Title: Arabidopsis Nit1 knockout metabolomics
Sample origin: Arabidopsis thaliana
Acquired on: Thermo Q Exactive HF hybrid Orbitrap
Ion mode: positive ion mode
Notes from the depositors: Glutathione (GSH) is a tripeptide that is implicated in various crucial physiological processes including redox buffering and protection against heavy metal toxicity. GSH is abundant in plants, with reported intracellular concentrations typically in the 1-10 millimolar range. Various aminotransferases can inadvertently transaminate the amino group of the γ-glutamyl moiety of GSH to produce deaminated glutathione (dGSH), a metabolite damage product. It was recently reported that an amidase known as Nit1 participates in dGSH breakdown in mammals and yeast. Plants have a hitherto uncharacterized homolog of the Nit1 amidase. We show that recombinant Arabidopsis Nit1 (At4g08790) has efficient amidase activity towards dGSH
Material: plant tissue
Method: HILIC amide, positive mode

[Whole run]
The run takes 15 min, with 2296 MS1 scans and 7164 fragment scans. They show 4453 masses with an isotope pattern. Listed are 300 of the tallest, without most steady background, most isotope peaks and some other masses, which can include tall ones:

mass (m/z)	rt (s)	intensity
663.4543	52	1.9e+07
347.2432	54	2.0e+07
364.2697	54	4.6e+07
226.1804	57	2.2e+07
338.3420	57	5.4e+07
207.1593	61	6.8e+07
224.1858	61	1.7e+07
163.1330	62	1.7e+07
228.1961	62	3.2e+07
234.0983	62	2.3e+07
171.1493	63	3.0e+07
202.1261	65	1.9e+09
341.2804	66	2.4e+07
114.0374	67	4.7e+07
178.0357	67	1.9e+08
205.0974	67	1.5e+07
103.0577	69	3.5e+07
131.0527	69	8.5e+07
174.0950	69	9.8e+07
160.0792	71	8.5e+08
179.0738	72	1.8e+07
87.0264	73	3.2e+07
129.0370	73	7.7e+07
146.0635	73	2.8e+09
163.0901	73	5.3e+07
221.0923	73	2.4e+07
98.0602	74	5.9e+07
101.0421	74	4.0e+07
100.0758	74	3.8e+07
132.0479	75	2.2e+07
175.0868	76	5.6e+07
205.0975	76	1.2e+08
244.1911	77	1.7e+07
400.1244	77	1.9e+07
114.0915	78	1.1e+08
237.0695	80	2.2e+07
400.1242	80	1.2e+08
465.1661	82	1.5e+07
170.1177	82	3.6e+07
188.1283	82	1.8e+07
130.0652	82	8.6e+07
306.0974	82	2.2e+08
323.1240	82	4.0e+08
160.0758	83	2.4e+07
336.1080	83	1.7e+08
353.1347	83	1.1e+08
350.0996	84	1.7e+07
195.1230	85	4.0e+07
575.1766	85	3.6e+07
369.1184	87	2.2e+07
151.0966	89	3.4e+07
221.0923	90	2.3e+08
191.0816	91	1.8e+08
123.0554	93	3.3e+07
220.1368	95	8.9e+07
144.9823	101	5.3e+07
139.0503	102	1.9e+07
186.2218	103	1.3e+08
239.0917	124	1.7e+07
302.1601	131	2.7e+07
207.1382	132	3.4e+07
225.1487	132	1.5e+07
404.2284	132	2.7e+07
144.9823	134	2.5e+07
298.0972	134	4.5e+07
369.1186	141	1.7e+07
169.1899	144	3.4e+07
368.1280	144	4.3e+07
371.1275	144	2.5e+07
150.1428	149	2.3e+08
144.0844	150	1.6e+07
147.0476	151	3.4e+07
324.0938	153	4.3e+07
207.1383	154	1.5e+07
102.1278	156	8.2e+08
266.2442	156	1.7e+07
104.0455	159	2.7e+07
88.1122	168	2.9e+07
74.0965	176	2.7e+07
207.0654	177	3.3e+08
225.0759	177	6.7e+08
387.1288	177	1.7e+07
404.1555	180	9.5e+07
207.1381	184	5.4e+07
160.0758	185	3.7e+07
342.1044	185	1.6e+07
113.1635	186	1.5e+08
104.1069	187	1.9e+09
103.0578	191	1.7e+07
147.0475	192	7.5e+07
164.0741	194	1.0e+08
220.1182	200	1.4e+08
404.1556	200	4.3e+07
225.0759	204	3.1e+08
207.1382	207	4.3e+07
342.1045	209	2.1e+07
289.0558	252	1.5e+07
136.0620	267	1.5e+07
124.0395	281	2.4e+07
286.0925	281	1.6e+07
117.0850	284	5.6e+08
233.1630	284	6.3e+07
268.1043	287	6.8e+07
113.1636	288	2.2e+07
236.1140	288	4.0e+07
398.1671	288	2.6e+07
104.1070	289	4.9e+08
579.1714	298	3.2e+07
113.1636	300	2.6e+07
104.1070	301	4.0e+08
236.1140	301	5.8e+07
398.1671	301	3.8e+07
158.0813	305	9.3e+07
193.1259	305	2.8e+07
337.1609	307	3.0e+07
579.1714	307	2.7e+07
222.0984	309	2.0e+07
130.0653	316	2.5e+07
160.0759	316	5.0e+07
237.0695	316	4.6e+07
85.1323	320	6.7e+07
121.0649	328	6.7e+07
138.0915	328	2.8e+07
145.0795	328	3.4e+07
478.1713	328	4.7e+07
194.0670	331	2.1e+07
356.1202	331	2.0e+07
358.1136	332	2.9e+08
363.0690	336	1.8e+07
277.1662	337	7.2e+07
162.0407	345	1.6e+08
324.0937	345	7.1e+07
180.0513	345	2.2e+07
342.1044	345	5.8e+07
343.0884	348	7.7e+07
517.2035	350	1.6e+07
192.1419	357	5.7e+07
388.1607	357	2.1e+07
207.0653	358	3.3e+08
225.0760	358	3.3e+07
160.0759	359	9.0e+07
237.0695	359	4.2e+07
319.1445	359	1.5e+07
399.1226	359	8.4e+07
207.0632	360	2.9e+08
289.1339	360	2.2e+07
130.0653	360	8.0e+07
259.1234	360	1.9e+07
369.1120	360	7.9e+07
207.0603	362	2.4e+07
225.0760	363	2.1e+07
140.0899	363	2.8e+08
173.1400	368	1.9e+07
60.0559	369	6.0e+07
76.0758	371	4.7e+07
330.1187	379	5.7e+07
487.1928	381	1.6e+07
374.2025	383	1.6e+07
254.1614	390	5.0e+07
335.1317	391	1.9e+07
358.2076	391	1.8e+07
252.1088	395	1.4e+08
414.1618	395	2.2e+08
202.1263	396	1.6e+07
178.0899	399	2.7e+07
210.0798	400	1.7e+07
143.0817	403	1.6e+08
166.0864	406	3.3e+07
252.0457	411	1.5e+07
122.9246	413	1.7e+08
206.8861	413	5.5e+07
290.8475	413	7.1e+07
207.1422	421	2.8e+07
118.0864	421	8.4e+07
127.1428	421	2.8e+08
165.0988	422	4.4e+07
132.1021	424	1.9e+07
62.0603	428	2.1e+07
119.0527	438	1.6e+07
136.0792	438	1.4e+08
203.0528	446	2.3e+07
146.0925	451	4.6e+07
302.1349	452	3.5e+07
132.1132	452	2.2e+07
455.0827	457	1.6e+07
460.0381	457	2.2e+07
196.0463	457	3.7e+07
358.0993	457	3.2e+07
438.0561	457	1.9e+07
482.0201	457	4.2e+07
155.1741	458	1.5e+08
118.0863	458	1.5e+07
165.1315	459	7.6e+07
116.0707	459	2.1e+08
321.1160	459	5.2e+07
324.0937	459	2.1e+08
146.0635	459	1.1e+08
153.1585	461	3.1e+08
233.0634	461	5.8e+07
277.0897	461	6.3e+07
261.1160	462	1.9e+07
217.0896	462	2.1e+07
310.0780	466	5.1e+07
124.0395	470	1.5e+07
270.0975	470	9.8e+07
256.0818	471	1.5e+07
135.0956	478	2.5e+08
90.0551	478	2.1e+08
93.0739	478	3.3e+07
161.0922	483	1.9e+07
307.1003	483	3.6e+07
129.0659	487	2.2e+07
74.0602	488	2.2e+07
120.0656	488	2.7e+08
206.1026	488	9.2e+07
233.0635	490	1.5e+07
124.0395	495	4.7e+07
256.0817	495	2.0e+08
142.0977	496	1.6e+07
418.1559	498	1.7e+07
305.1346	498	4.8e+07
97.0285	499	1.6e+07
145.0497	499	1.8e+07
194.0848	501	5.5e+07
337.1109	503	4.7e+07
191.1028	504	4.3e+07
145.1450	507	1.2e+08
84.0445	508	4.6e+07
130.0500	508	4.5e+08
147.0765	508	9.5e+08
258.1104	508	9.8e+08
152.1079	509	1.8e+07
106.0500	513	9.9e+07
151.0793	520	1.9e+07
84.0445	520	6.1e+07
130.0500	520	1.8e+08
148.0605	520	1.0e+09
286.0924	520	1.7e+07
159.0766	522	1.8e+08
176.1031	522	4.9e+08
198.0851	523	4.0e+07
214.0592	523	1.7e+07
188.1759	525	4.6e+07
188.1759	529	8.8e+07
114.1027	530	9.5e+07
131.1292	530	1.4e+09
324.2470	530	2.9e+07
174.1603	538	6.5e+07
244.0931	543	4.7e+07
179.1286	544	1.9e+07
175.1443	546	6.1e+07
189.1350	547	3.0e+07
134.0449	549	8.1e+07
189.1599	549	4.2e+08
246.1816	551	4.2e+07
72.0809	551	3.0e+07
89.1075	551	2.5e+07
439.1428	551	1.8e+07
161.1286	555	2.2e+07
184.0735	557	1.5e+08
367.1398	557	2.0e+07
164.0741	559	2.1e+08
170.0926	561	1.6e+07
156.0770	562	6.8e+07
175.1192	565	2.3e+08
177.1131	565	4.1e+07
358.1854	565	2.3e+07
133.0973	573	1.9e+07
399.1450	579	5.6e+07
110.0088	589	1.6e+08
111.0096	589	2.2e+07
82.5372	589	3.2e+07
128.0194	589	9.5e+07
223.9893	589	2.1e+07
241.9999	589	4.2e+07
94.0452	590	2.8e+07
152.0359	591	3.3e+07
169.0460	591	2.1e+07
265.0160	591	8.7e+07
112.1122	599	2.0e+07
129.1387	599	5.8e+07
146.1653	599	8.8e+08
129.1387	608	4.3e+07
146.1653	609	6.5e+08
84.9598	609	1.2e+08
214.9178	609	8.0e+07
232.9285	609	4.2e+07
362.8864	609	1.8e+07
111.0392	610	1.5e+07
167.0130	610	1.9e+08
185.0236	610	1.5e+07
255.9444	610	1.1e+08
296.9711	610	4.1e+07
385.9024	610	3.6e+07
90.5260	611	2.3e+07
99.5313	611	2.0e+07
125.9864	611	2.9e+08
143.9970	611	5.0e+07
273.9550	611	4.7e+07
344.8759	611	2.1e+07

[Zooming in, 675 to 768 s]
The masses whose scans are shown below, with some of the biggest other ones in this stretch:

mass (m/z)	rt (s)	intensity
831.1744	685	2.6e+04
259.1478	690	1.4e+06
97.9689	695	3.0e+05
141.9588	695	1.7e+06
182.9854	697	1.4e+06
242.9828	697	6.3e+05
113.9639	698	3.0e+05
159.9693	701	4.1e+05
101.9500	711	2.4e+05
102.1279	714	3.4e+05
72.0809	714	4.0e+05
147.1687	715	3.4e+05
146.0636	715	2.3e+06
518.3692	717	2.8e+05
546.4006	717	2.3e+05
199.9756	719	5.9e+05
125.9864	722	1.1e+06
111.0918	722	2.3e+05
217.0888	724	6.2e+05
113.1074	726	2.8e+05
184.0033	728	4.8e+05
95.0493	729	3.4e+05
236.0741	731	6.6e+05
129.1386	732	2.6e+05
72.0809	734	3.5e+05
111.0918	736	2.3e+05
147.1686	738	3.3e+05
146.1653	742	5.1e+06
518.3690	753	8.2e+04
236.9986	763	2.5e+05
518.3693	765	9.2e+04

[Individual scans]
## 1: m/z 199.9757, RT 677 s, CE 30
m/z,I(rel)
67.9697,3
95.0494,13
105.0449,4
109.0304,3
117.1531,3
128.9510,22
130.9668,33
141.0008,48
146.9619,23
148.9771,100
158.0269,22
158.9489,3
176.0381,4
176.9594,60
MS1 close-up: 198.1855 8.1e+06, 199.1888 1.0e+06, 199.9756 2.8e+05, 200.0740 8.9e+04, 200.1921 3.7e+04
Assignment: Likely inorganic or metal-containing ion.

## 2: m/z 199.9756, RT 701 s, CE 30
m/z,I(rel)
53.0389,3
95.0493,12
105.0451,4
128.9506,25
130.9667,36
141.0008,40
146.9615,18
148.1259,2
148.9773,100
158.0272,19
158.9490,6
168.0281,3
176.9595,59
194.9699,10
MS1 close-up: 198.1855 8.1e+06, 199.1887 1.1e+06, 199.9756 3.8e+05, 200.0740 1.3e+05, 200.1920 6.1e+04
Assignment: Likely inorganic or metal-containing ion.

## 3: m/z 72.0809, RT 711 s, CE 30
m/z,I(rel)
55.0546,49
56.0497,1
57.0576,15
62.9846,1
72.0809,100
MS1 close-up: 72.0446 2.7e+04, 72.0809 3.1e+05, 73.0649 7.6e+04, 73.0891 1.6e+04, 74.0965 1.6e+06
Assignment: Ion formula probably C4H10N+. Possibly formed in the source.
Fragment ions:
72.0809 = C4H10N+ (precursor)
55.0546 = C4H7+ (loss of NH3)

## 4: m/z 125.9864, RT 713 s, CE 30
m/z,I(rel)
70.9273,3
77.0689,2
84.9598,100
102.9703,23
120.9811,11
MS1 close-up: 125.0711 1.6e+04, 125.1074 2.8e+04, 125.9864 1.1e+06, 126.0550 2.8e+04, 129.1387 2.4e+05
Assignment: Probably not a sample metabolite as such: calcium adduct ion, CaC3H4NO2+.

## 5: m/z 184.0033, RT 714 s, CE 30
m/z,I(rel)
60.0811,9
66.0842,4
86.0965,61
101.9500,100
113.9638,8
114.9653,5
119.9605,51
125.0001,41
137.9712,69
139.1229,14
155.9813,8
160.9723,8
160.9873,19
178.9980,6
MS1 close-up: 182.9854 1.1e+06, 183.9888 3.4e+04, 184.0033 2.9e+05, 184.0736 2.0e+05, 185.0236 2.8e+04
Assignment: Likely inorganic or metal-containing ion. A better scan would help confirm this.

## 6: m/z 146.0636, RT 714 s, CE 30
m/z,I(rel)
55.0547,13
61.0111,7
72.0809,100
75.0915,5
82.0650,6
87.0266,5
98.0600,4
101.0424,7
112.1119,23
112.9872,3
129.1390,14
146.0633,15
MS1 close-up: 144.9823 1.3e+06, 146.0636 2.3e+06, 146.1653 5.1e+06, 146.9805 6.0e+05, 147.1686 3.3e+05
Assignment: Likely formula C6H11NOS ([M+H]+, ion C6H12NOS+). The spectrum may be mixed.
Ranked candidates for C6H11NOS [M+H]+:
2-propan-2-yl-1,3-thiazolidin-4-one, CC(C)C1NC(=O)CS1, p=0.12
6,6-dimethylthiomorpholin-3-one, CC1(C)CNC(=O)CS1, p=0.05
2-propyl-1,3-thiazolidin-4-one, CCCC1NC(=O)CS1, p=0.04
other, p=0.79
Fragment ions:
146.0633 = C6H12NOS+ (precursor)
101.0424 = C5H9S+ (loss of CH3NO)
87.0266 = C4H7S+ (loss of C2H5NO)
82.0650 = C5H8N+ (loss of CH4OS)
72.0809 = C4H10N+ (loss of C2H2OS)
61.0111 = C2H5S+ (loss of C4H7NO)
55.0547 = C4H7+ (loss of C2H5NOS)

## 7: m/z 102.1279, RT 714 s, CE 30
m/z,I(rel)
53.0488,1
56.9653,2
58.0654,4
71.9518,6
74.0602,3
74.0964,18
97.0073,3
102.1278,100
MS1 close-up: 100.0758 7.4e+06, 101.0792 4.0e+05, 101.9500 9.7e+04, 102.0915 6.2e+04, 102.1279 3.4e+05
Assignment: Likely formula C6H15N ([M+H]+, ion C6H16N+). Class: Organonitrogen compounds. A better scan would help confirm this.
Ranked candidates for C6H15N [M+H]+:
Triethylamine, CCN(CC)CC, p=0.44
hexylamine, CCCCCCN, p=0.14
1,3-Dimethylbutylamine, CC(C)CC(C)N, p=0.05
other, p=0.37
Fragment ions:
102.1278 = C6H16N+ (precursor)
74.0964 = C4H12N+ (loss of C2H4)
58.0654 = C3H8N+ (loss of C3H8)

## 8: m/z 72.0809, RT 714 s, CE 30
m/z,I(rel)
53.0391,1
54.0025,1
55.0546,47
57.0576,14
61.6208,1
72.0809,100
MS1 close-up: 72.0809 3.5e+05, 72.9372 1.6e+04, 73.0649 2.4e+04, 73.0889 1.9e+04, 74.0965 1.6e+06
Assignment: The ion is C4H10N+. Possibly formed in the source.
Fragment ions:
72.0809 = C4H10N+ (precursor)
55.0546 = C4H7+ (loss of NH3)

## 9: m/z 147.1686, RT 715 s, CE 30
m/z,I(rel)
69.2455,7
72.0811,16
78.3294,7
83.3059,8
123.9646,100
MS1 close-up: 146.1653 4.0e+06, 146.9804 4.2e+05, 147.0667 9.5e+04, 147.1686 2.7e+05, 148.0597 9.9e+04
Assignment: The ion is C7H20N3+. What was isolated is the M+1 isotope of that ion. The spectrum may be mixed.

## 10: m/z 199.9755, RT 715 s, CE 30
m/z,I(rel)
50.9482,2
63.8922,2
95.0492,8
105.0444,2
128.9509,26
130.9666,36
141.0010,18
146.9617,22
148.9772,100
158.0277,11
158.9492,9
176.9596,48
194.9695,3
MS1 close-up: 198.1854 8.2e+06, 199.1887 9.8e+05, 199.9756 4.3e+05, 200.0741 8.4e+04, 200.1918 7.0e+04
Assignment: Likely inorganic or metal-containing ion.

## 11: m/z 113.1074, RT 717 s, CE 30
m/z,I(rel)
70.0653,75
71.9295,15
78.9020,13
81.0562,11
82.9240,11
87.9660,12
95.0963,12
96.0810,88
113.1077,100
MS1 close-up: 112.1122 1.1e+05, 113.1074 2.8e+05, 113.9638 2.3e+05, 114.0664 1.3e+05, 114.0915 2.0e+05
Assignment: The ion is C6H13N2+. A better scan would help confirm this.
Ranked candidates for C6H12N2 [M+H]+:
2,4,5-trimethyl-2,3-dihydro-1H-imidazole, CC1=C(C)NC(C)N1, p=0.10
5,6-dimethyl-1,2,3,6-tetrahydropyrazine, CC1=NCCNC1C, p=0.09
1,2,3,6,7,8-hexahydro-1,4-diazocine, C1=NCCNCCC1, p=0.06
1-[(2R)-pyrrolidin-2-yl]ethanimine, CC(=N)C1CCCN1, p=0.03
other, p=0.72
Fragment ions:
113.1077 = C6H13N2+ (precursor)
96.0810 = C6H10N+ (loss of NH3)
70.0653 = C4H8N+ (loss of C2H5N)

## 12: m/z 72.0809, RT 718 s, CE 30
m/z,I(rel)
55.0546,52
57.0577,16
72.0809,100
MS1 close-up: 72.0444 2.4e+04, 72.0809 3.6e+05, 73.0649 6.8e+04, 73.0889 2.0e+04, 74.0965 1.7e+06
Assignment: The ion is C4H10N+. Possibly formed in the source.
Fragment ions:
72.0809 = C4H10N+ (precursor)
55.0546 = C4H7+ (loss of NH3)

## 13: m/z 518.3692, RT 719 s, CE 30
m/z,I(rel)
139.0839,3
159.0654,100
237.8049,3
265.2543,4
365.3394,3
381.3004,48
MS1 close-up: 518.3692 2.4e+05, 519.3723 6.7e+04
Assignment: Likely formula C27H48O8 ([M+NH4]+, ion C27H52NO8+).
Ranked candidates for C27H48O8 [M+NH4]+:
2,3-diacetyloxypropyl 12-acetyloxyoctadecanoate, CCCCCCC(CCCCCCCCCCC(=O)OCC(COC(C)=O)OC(C)=O)OC(C)=O, p=0.45
1,3-diacetyloxypropan-2-yl 12-acetyloxyoctadecanoate, CCCCCCC(CCCCCCCCCCC(=O)OC(COC(C)=O)COC(C)=O)OC(C)=O, p=0.07
CCCCCCCC(CCCCCCCCCC(=O)OCC(COC(C)=O)OC(C)=O)OC(C)=O, p=0.06
2,3-diacetyloxypropyl 9-acetyloxyoctadecanoate, CCCCCCCCCC(CCCCCCCC(=O)OCC(COC(C)=O)OC(C)=O)OC(C)=O, p=0.04
1,3-diacetyloxypropan-2-yl 10-acetyloxyoctadecanoate, CCCCCCCCC(CCCCCCCCC(=O)OC(COC(C)=O)COC(C)=O)OC(C)=O, p=0.03
other, p=0.35
Fragment ions:
381.3004 = C23H41O4+
159.0654 = C7H11O4+

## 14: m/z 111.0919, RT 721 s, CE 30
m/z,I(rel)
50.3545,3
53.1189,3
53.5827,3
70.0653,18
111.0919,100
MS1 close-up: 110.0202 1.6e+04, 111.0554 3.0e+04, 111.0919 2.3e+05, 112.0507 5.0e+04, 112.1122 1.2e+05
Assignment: The ion is C6H11N2+. Possibly formed in the source.
Fragment ions:
111.0919 = C6H11N2+ (precursor)
70.0653 = C4H8N+ (loss of C2H3N)

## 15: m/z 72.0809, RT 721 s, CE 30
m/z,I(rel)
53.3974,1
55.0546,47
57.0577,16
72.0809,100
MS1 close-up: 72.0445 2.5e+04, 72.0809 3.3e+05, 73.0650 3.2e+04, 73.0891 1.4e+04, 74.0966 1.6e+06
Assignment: The ion is C4H10N+. Possibly formed in the source.
Fragment ions:
72.0809 = C4H10N+ (precursor)
55.0546 = C4H7+ (loss of NH3)

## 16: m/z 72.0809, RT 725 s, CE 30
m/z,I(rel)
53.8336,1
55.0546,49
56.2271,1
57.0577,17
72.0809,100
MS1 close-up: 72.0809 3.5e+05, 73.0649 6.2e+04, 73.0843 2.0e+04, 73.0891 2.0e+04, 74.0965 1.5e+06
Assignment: The ion is C4H10N+. Possibly formed in the source.
Fragment ions:
72.0809 = C4H10N+ (precursor)
55.0546 = C4H7+ (loss of NH3)

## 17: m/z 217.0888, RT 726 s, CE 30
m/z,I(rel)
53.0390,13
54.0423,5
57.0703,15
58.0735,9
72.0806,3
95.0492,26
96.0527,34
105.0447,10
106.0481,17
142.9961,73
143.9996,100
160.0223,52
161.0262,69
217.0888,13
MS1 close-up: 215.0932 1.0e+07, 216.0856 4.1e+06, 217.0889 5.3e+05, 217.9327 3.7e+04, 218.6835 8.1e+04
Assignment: Probably not a sample metabolite as such: magnesium adduct ion, MgC4H16N3O4Na+.

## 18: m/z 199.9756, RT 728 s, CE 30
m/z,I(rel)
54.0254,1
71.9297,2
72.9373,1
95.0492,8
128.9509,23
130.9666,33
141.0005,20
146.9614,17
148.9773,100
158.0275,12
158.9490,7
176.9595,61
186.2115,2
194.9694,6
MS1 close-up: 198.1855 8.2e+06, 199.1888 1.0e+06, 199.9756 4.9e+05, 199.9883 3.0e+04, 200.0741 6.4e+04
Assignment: Likely inorganic or metal-containing ion.

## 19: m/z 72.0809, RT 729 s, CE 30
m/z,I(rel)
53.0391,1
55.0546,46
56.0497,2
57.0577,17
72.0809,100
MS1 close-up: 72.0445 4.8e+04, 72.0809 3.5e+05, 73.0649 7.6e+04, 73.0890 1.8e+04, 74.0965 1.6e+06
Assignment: The ion is C4H10N+. Possibly formed in the source.
Fragment ions:
72.0809 = C4H10N+ (precursor)
55.0546 = C4H7+ (loss of NH3)

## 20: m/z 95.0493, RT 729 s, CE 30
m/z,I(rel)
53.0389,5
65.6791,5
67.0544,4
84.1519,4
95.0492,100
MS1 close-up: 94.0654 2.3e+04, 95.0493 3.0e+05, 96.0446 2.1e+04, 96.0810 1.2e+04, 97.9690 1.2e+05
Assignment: Likely formula C6H6O ([M+H]+, ion C6H7O+).
Ranked candidates for C6H6O [M+H]+:
Phenol, Oc1ccccc1, p=0.41
bicyclo[2.2.0]hex-5-en-2-one, O=C1CC2C=CC12, p=0.04
other, p=0.55
Fragment ions:
95.0492 = C6H7O+ (precursor)
67.0544 = C5H7+ (loss of CO)
53.0389 = C4H5+ (loss of C2H2O)

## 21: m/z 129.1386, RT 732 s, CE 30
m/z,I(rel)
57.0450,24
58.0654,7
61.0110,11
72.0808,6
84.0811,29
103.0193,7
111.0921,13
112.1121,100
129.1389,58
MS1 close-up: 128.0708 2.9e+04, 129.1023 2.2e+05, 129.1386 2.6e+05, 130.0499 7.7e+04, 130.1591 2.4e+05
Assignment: Likely formula C7H16N2 ([M+H]+, ion C7H17N2+).
Ranked candidates for C7H16N2 [M+H]+:
3-pyrrolidin-1-ylpropan-1-amine, NCCCN1CCCC1, p=0.23
other, p=0.77
Fragment ions:
129.1389 = C7H17N2+ (precursor)
112.1121 = C7H14N+ (loss of NH3)
84.0811 = C5H10N+ (loss of C2H7N)
72.0808 = C4H10N+ (loss of C3H7N)
58.0654 = C3H8N+ (loss of C4H9N)
57.0450 = C2H5N2+ (loss of C5H12)

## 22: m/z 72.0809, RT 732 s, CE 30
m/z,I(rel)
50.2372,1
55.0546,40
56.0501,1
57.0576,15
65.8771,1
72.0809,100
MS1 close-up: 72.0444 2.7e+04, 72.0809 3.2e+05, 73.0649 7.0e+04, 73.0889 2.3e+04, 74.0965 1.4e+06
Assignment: The ion is C4H10N+. Possibly formed in the source.
Fragment ions:
72.0809 = C4H10N+ (precursor)
55.0546 = C4H7+ (loss of NH3)

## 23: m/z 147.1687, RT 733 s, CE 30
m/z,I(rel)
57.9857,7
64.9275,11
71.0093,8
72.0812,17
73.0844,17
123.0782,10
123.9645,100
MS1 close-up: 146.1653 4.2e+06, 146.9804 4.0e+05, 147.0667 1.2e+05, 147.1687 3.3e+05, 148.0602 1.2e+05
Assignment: The ion is C7H20N3+. What was isolated is the M+1 isotope of that ion. The spectrum may be mixed.

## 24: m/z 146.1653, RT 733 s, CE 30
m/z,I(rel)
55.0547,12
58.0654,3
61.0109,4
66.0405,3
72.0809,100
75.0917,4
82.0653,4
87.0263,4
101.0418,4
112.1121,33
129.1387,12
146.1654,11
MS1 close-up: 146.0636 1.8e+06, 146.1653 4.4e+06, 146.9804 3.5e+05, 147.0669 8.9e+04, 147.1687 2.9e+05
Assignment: [M+H]+, C7H19N3, NCCCCNCCCN, spermidine [level 2]. Compound class: Organic nitrogen compounds / Organonitrogen compounds.
Fragment ions:
146.1654 = C7H20N3+ (precursor)
129.1387 = C7H17N2+ (loss of NH3)
75.0917 = C3H11N2+ (loss of C4H9N)
72.0809 = C4H10N+ (piece *CCCCN)
58.0654 = C3H8N+ (loss of C4H12N2)
55.0547 = C4H7+

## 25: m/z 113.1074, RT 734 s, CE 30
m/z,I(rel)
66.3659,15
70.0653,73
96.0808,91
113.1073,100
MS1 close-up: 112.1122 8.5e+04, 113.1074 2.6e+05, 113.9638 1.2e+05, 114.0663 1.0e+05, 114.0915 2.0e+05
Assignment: The ion is C6H13N2+.
Ranked candidates for C6H12N2 [M+H]+:
2,4,5-trimethyl-2,3-dihydro-1H-imidazole, CC1=C(C)NC(C)N1, p=0.06
5,6-dimethyl-1,2,3,6-tetrahydropyrazine, CC1=NCCNC1C, p=0.06
1,2,3,6,7,8-hexahydro-1,4-diazocine, C1=NCCNCCC1, p=0.06
1-[(2R)-pyrrolidin-2-yl]ethanimine, CC(=N)C1CCCN1, p=0.03
other, p=0.79
Fragment ions:
113.1073 = C6H13N2+ (precursor)
96.0808 = C6H10N+ (loss of NH3)
70.0653 = C4H8N+ (loss of C2H5N)

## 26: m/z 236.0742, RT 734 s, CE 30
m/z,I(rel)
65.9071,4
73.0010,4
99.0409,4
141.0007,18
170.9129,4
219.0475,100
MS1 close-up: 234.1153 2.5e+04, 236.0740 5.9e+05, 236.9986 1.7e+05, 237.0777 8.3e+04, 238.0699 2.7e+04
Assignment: Ion formula probably C12H14NO2S+.
Fragment ions:
219.0475 = C12H11O2S+ (loss of NH3)
141.0007 = C6H5O2S+ (loss of C6H9N)

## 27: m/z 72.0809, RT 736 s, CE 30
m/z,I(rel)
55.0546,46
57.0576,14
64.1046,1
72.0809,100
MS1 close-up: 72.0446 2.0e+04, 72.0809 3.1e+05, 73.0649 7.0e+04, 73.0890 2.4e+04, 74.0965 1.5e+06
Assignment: The ion is C4H10N+. Possibly formed in the source.
Fragment ions:
72.0809 = C4H10N+ (precursor)
55.0546 = C4H7+ (loss of NH3)

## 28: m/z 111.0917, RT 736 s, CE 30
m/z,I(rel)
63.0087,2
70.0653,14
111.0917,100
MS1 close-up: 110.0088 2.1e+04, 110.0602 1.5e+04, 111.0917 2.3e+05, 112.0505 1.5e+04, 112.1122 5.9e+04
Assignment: The ion is C6H11N2+. A better scan would help confirm this.
Fragment ions:
111.0917 = C6H11N2+ (precursor)
70.0653 = C4H8N+ (loss of C2H3N)

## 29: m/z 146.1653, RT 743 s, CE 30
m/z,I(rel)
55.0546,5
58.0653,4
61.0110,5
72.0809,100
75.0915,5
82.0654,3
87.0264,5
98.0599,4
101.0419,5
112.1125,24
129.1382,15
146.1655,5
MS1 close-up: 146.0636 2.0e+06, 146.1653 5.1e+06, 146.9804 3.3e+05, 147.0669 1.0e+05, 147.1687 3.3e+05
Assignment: Neutral formula C7H19N3 ([M+H]+); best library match spermidine, SMILES NCCCCNCCCN. (Organic nitrogen compounds > Organonitrogen compounds).
Fragment ions:
146.1655 = C7H20N3+ (precursor)
129.1382 = C7H17N2+ (loss of NH3)
75.0915 = C3H11N2+ (loss of C4H9N)
72.0809 = C4H10N+ (piece *CCCCN)
58.0653 = C3H8N+ (loss of C4H12N2)
55.0546 = C4H7+

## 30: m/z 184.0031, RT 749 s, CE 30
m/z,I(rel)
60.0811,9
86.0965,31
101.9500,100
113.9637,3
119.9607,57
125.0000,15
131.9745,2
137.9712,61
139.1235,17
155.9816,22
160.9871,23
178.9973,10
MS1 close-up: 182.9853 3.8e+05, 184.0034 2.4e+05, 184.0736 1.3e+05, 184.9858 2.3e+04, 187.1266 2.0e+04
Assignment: Likely inorganic or metal-containing ion.

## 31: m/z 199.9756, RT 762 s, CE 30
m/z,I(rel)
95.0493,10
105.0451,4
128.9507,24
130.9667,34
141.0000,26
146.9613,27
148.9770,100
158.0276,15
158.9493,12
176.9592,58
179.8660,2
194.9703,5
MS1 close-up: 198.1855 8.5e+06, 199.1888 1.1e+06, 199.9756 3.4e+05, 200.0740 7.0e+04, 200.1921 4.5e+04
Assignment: Likely inorganic or metal-containing ion.

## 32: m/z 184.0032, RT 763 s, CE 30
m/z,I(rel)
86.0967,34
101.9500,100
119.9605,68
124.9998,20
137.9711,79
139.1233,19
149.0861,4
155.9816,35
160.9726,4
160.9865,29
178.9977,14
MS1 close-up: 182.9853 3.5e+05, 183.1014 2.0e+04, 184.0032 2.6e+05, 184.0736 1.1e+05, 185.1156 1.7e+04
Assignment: Likely inorganic or metal-containing ion.

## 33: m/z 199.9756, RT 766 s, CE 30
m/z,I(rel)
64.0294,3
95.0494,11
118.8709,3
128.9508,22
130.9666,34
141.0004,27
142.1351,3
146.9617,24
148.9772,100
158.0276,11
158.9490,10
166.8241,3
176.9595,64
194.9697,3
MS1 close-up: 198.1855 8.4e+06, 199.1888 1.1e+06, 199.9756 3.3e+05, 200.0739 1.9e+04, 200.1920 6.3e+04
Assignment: Likely inorganic or metal-containing ion.

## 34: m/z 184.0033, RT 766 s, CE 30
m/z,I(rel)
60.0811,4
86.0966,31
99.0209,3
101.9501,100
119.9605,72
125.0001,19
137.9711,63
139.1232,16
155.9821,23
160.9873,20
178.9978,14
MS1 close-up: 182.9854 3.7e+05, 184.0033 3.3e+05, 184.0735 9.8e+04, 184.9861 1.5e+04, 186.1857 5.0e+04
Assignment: Likely inorganic or metal-containing ion.

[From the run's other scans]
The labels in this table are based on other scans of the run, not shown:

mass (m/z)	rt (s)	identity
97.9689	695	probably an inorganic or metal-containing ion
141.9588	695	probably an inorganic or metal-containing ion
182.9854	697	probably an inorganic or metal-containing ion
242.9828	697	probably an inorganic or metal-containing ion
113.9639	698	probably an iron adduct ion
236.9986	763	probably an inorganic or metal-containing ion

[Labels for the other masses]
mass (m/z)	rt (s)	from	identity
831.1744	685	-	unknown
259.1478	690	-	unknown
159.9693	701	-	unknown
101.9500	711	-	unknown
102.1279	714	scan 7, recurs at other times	probably C6H15N [M+H]+ (perhaps background, or a peak's tail)
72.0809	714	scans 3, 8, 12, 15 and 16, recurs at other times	tentatively C4H10N+ (perhaps background, or a peak's tail)
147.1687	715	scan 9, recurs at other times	perhaps an isotope peak of C7H20N3+ (perhaps background, or a peak's tail)
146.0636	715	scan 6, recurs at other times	probably C6H11NOS [M+H]+ (the spectrum may be mixed) (perhaps background, or a peak's tail)
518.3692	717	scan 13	probably C27H48O8 [M+NH4]+
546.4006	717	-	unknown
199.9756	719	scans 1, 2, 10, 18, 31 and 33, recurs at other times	probably an inorganic or metal-containing ion (perhaps background, or a peak's tail)
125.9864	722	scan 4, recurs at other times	probably a calcium adduct ion (perhaps background, or a peak's tail)
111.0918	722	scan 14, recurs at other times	probably C6H11N2+ (perhaps background, or a peak's tail)
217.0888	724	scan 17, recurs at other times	probably a magnesium adduct ion (perhaps background, or a peak's tail)
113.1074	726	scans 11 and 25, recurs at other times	probably C6H13N2+ (perhaps background, or a peak's tail)
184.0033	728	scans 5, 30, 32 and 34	probably an inorganic or metal-containing ion
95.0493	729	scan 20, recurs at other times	probably C6H6O [M+H]+ (perhaps background, or a peak's tail)
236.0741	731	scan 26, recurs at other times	tentatively C12H14NO2S+ (perhaps background, or a peak's tail)
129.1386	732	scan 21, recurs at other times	probably C7H16N2 [M+H]+ (perhaps background, or a peak's tail)
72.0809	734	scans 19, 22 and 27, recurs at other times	C4H10N+ (perhaps background, or a peak's tail)
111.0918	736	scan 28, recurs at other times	probably C6H11N2+ (perhaps background, or a peak's tail)
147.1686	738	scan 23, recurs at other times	perhaps an isotope peak of C7H20N3+ (perhaps background, or a peak's tail)
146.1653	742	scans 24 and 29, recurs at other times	putatively spermidine, C7H19N3 [M+H]+ (perhaps background, or a peak's tail)
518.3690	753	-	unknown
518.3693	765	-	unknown